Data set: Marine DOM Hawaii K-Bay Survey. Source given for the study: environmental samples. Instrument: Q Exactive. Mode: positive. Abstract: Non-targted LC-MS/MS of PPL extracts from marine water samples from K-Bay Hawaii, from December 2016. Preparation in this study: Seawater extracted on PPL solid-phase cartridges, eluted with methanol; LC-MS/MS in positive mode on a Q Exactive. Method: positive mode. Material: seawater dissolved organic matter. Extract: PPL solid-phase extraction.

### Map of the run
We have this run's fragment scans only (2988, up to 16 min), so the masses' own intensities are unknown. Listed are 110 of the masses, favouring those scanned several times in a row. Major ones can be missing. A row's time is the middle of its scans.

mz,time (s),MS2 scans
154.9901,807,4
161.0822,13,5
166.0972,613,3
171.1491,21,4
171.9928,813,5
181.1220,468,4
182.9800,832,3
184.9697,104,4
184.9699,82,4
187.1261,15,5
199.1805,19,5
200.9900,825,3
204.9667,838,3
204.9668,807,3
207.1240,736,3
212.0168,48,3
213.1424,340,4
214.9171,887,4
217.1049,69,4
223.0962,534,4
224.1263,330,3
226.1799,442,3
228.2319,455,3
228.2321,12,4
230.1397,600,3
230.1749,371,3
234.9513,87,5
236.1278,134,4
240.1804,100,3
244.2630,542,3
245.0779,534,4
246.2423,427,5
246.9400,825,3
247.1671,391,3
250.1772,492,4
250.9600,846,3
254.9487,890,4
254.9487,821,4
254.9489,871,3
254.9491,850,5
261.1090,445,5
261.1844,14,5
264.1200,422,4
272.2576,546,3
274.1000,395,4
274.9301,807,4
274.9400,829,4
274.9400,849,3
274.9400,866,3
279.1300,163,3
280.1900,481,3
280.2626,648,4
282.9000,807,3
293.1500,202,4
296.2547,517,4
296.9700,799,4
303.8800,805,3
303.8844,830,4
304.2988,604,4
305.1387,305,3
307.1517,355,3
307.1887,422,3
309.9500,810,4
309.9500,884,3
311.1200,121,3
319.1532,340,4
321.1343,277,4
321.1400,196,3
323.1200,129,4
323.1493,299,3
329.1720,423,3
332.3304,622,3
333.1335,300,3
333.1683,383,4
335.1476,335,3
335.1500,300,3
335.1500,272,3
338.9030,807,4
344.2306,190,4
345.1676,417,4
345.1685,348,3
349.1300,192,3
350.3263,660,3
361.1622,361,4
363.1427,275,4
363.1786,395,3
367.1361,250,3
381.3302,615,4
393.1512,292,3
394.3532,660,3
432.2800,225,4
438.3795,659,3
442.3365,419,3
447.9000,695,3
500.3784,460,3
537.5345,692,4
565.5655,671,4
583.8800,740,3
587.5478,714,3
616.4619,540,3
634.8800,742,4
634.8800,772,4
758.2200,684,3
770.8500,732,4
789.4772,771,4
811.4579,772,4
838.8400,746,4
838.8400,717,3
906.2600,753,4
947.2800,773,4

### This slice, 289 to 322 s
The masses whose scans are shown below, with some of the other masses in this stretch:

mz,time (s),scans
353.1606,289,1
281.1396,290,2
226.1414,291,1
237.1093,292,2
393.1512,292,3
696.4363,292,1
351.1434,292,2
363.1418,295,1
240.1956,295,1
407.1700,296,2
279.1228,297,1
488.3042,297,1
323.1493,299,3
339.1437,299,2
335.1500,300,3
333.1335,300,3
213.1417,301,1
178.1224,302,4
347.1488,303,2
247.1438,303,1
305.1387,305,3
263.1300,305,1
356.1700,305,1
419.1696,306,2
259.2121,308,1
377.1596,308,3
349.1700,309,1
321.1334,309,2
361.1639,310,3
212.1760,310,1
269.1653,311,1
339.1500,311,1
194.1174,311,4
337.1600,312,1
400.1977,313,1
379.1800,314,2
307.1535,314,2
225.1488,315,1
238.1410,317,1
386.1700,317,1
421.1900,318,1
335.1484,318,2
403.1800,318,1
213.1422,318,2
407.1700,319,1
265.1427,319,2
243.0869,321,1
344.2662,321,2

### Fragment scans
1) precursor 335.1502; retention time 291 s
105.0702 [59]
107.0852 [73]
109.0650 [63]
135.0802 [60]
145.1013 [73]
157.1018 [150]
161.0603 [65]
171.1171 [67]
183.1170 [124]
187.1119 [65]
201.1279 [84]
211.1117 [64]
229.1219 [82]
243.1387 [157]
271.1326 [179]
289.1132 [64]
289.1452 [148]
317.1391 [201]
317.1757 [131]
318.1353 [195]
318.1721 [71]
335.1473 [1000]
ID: Losses from the precursor: H2O to 317.1391, CH2O2 to 289.1452. C18H23O6+; most likely C18H22O6 as [M+H]+. No structure assigned. This scan alone may not settle the call.

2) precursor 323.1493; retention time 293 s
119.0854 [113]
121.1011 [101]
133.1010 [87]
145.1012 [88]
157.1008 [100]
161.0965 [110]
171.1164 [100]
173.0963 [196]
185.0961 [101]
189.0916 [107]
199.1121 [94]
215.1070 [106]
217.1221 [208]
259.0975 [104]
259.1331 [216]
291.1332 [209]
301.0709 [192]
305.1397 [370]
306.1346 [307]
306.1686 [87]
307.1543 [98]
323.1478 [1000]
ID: Losses from the precursor: H2O to 305.1397, CH2O2 + H2O to 259.1331, C6H10O5 to 161.0965. Fragment formulas: 305.1397 C17H21O5+, 259.1331 C16H19O3+. C17H23O6+; most likely C17H22O6 as [M+H]+. No structure assigned.

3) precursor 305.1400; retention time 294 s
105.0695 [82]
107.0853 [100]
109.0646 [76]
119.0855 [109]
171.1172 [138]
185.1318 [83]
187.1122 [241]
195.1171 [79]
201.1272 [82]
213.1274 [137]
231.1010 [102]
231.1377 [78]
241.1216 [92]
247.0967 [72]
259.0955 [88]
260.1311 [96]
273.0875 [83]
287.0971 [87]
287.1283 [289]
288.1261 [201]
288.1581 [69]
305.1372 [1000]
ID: By mass alone: 171.1172 C13H15+, 119.0855 C9H11+, 107.0853 C8H11+, 105.0695 C8H9+.

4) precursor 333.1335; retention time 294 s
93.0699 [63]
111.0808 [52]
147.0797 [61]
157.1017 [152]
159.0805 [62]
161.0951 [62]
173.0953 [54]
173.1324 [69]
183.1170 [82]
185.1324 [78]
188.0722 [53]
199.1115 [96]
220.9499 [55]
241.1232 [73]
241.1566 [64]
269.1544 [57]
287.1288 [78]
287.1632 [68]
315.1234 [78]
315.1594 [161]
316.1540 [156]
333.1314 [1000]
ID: Losses from the precursor: H2O to 315.1234, CH2O2 to 287.1288, C6H8O6 to 157.1017. Fragments: 287.1288 C17H19O4+, 199.1115 C14H15O+, 183.1170 C14H15+, 157.1017 C12H13+. Tentative composition C18H21O6+.

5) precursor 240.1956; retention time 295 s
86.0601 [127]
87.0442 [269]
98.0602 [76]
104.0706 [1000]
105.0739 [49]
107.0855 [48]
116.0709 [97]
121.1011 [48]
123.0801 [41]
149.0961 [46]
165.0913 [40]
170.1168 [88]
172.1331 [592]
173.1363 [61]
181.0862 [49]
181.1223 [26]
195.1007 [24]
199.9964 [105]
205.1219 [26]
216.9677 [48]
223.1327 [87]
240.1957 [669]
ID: Losses from the precursor: C5H8 to 172.1331. Peaks explained: 172.1331 C9H18NO2+, 170.1168 C9H16NO2+, 116.0709 C5H10NO2+, 104.0706 C4H10NO2+, 87.0442 C4H7O2+, 86.0601 C4H8NO+. C14H26NO2+; most likely C14H25NO2 as [M+H]+. No structure assigned.

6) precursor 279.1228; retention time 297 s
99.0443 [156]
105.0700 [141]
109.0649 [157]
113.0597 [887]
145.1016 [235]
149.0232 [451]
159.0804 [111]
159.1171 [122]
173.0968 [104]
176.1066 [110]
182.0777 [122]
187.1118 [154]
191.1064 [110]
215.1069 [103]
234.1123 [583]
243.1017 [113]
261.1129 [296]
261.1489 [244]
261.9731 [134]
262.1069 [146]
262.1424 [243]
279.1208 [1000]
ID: Losses from the precursor: H2O to 261.1129, 2 H2O to 243.1017, CH2O2 + H2O to 215.1069. By mass alone: 145.1016 C11H13+, 113.0597 C6H9O2+, 109.0649 C7H9O+, 105.0700 C8H9+, 99.0443 C5H7O2+.

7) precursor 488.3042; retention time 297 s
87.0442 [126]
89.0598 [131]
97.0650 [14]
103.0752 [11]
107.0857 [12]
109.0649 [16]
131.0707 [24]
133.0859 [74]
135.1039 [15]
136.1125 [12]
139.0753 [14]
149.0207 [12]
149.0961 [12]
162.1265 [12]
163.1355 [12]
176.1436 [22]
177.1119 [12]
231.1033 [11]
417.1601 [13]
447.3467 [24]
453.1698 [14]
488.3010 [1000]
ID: By mass alone: 133.0859 C6H13O3+, 131.0707 C6H11O3+, 109.0649 C7H9O+, 89.0598 C4H9O2+, 87.0442 C4H7O2+. Tentative formulas, best first: C21H46NO11+, score 0.17.

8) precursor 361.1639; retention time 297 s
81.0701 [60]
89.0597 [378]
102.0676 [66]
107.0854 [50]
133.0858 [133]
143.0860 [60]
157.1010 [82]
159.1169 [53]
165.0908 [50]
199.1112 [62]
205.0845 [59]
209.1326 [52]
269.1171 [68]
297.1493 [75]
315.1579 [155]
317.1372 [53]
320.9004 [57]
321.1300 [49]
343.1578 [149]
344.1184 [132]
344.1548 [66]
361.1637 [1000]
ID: Losses from the precursor: CH2O2 to 315.1579, CH2O2 + H2O to 297.1493, C6H10O5 to 199.1112. Peaks explained: 315.1579 C19H23O4+, 89.0597 C4H9O2+. Likely Triptolide, CC(C)C12OC1C1OC13C1(C)CCC4=C(COC4=O)C1CC1OC13C2O or a close isomer (C20H24O6, [M+H]+).
Chance of each structure for C20H24O6 [M+H]+:
Triptolide, CC(C)C12OC1C1OC13C1(C)CCC4=C(COC4=O)C1CC1OC13C2O (38%)
Sculponeatin A, C=C1C(=O)C23CC1CC(O)C2C12COC4OCC(C)(CCC1OC3=O)C42 (4%)
not listed (58%)

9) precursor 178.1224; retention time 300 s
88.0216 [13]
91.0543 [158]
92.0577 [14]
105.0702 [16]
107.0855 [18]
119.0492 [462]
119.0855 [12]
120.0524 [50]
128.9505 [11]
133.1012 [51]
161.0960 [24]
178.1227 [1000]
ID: Fragments: 119.0492 C8H7O+, 91.0543 C7H7+. The ion is C11H16NO+.

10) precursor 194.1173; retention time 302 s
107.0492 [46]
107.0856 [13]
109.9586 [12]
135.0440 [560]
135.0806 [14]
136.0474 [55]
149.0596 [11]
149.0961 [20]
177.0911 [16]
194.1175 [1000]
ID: Assigned product ions: 135.0440 C8H7O2+, 107.0492 C7H7O+. The ion is C11H16NO2+.

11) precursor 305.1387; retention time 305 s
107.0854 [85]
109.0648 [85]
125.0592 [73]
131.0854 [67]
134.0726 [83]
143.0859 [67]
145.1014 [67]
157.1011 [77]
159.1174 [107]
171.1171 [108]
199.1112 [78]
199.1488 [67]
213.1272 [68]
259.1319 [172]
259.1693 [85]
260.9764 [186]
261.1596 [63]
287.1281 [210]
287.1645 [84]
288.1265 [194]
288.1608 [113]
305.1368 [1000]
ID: Fragments: 287.1281 C17H19O4+, 259.1319 C16H19O3+. The ion is C17H21O5+.
Chance of each structure for C17H20O5 [M+H]+:
Bigelovin, C=C1C(=O)OC2CC(C)C3C=CC(=O)C3(C)C(OC(C)=O)C12 (39%)
CC1=C(C)C2OC1C1(CC(=O)O)C3CC4OC(=O)C21C4(C)C3 (3%)
not listed (58%)

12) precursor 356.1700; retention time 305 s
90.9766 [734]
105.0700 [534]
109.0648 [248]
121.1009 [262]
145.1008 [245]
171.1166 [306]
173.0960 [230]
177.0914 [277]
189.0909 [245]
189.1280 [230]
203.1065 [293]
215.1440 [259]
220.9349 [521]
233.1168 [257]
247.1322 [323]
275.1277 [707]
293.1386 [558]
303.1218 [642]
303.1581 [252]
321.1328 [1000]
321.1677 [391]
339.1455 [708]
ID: Assigned ions: 339.1455 C17H23O7+, 321.1328 C17H21O6+, 303.1218 C17H19O5+, 293.1386 C16H21O5+, 275.1277 C16H19O4+, 105.0700 C8H9+. C17H26NO7+; most likely C17H22O7 as [M+NH4]+. No structure assigned.
Chance of each structure for C17H22O7 [M+NH4]+:
Oidiodendrolide B, COC1OC(=O)CC2(O)C3(C)CCCC4(C)C(=O)OC(C43)C3OC132 (7%)
CC1C(=O)C(C)C2(C)C13CC(OC(=O)C3O)C(C)(O)C21COC1=O (5%)
not listed (88%)

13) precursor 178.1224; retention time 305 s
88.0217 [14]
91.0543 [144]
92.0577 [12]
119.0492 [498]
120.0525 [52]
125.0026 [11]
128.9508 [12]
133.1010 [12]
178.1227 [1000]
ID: Fragments: 119.0492 C8H7O+, 91.0543 C7H7+. The ion is C11H16NO+.

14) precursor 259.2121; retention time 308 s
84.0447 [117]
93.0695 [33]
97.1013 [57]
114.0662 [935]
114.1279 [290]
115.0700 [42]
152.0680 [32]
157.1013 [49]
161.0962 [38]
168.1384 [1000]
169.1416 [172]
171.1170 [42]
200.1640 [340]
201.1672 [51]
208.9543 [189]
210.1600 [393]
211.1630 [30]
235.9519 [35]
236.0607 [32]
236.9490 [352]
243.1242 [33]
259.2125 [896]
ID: Fragment formulas: 210.1600 C11H20N3O+, 200.1640 C11H22NO2+, 168.1384 C10H18NO+, 114.0662 C4H8N3O+. C12H27N4O2+; most likely C12H26N4O2 as [M+H]+. No structure assigned. Likely class: Carboxylic acids and derivatives.

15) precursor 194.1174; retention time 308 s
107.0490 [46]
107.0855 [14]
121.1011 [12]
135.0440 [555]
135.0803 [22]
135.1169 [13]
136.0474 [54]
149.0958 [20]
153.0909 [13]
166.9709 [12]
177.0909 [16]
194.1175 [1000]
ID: Peaks explained: 135.0440 C8H7O2+, 107.0490 C7H7O+. The ion is C11H16NO2+.

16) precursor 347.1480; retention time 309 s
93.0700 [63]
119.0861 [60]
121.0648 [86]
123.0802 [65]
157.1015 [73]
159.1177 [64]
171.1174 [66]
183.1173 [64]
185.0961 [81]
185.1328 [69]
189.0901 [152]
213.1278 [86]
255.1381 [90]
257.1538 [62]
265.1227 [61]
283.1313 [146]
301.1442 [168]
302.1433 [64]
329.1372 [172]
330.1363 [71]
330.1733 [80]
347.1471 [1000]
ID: Assigned product ions: 329.1372 C19H21O5+, 301.1442 C18H21O4+. The ion is C19H23O6+.

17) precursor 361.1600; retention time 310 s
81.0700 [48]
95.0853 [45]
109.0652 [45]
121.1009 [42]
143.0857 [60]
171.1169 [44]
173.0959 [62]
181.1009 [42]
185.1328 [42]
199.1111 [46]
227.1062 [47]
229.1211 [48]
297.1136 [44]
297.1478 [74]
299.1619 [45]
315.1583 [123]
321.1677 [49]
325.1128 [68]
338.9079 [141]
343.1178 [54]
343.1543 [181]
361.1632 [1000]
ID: By mass alone: 171.1169 C13H15+, 143.0857 C11H11+, 109.0652 C7H9O+, 95.0853 C7H11+, 81.0700 C6H9+.

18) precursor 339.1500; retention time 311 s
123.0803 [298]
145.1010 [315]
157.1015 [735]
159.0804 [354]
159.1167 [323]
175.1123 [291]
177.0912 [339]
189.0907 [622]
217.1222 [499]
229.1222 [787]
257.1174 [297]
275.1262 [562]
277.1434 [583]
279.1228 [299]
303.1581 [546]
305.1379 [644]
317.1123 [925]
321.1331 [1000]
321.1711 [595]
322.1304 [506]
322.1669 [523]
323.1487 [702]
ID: By mass alone: 159.1167 C12H15+, 157.1015 C12H13+, 145.1010 C11H13+, 123.0803 C8H11O+.

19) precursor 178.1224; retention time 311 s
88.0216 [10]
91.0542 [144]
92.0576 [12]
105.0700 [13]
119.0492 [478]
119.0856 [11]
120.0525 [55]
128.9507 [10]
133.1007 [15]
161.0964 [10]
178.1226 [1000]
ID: Assigned product ions: 119.0492 C8H7O+, 91.0542 C7H7+. The ion is C11H16NO+.

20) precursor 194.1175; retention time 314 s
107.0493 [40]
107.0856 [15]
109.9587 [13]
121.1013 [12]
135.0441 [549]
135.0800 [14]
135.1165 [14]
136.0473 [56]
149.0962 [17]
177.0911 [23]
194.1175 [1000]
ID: Fragment formulas: 177.0911 C11H13O2+, 135.0441 C8H7O2+, 107.0493 C7H7O+. The ion is C11H16NO2+.

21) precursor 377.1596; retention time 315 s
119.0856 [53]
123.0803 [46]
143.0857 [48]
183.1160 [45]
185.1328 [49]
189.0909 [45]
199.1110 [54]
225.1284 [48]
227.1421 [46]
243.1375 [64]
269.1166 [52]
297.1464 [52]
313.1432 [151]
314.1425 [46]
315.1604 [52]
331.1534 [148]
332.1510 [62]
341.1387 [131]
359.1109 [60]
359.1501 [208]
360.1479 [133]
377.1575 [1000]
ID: Assigned product ions: 359.1501 C20H23O6+, 313.1432 C19H21O4+. The ion is C20H25O7+.

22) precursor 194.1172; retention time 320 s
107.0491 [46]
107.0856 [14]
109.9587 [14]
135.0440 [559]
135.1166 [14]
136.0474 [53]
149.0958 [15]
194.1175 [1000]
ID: Fragment formulas: 135.0440 C8H7O2+, 107.0491 C7H7O+. The ion is C11H16NO2+.

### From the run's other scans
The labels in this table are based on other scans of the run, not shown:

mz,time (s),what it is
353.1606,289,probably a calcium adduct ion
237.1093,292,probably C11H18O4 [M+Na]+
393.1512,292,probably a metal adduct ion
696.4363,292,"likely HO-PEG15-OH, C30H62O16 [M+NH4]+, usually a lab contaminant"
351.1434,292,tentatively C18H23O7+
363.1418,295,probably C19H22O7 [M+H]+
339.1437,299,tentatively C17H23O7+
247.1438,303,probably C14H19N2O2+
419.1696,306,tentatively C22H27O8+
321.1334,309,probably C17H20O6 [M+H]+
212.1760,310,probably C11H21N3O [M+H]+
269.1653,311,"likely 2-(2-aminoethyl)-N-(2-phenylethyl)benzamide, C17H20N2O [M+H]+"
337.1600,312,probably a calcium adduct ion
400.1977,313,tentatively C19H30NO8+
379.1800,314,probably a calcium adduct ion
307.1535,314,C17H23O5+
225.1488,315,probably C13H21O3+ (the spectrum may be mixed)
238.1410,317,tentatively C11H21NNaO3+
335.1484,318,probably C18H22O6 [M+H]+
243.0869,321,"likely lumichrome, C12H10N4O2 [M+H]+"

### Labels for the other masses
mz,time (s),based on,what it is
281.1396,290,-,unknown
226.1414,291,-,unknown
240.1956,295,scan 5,probably C14H25NO2 [M+H]+
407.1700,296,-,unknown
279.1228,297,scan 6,unknown
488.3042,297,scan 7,unknown
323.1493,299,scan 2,probably C17H22O6 [M+H]+
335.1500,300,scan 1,probably C18H22O6 [M+H]+
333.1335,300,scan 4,tentatively C18H21O6+
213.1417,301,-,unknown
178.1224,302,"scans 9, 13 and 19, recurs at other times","C11H16NO+ (perhaps background, or a peak's tail)"
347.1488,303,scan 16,C19H23O6+
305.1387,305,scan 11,C17H21O5+
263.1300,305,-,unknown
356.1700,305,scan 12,probably C17H22O7 [M+NH4]+
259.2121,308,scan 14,probably C12H26N4O2 [M+H]+
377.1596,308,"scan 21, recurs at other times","C20H25O7+ (perhaps background, or a peak's tail)"
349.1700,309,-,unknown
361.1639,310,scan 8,"likely Triptolide or an isomer, C20H24O6 [M+H]+"
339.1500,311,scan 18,unknown
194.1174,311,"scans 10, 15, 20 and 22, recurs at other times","C11H16NO2+ (perhaps background, or a peak's tail)"
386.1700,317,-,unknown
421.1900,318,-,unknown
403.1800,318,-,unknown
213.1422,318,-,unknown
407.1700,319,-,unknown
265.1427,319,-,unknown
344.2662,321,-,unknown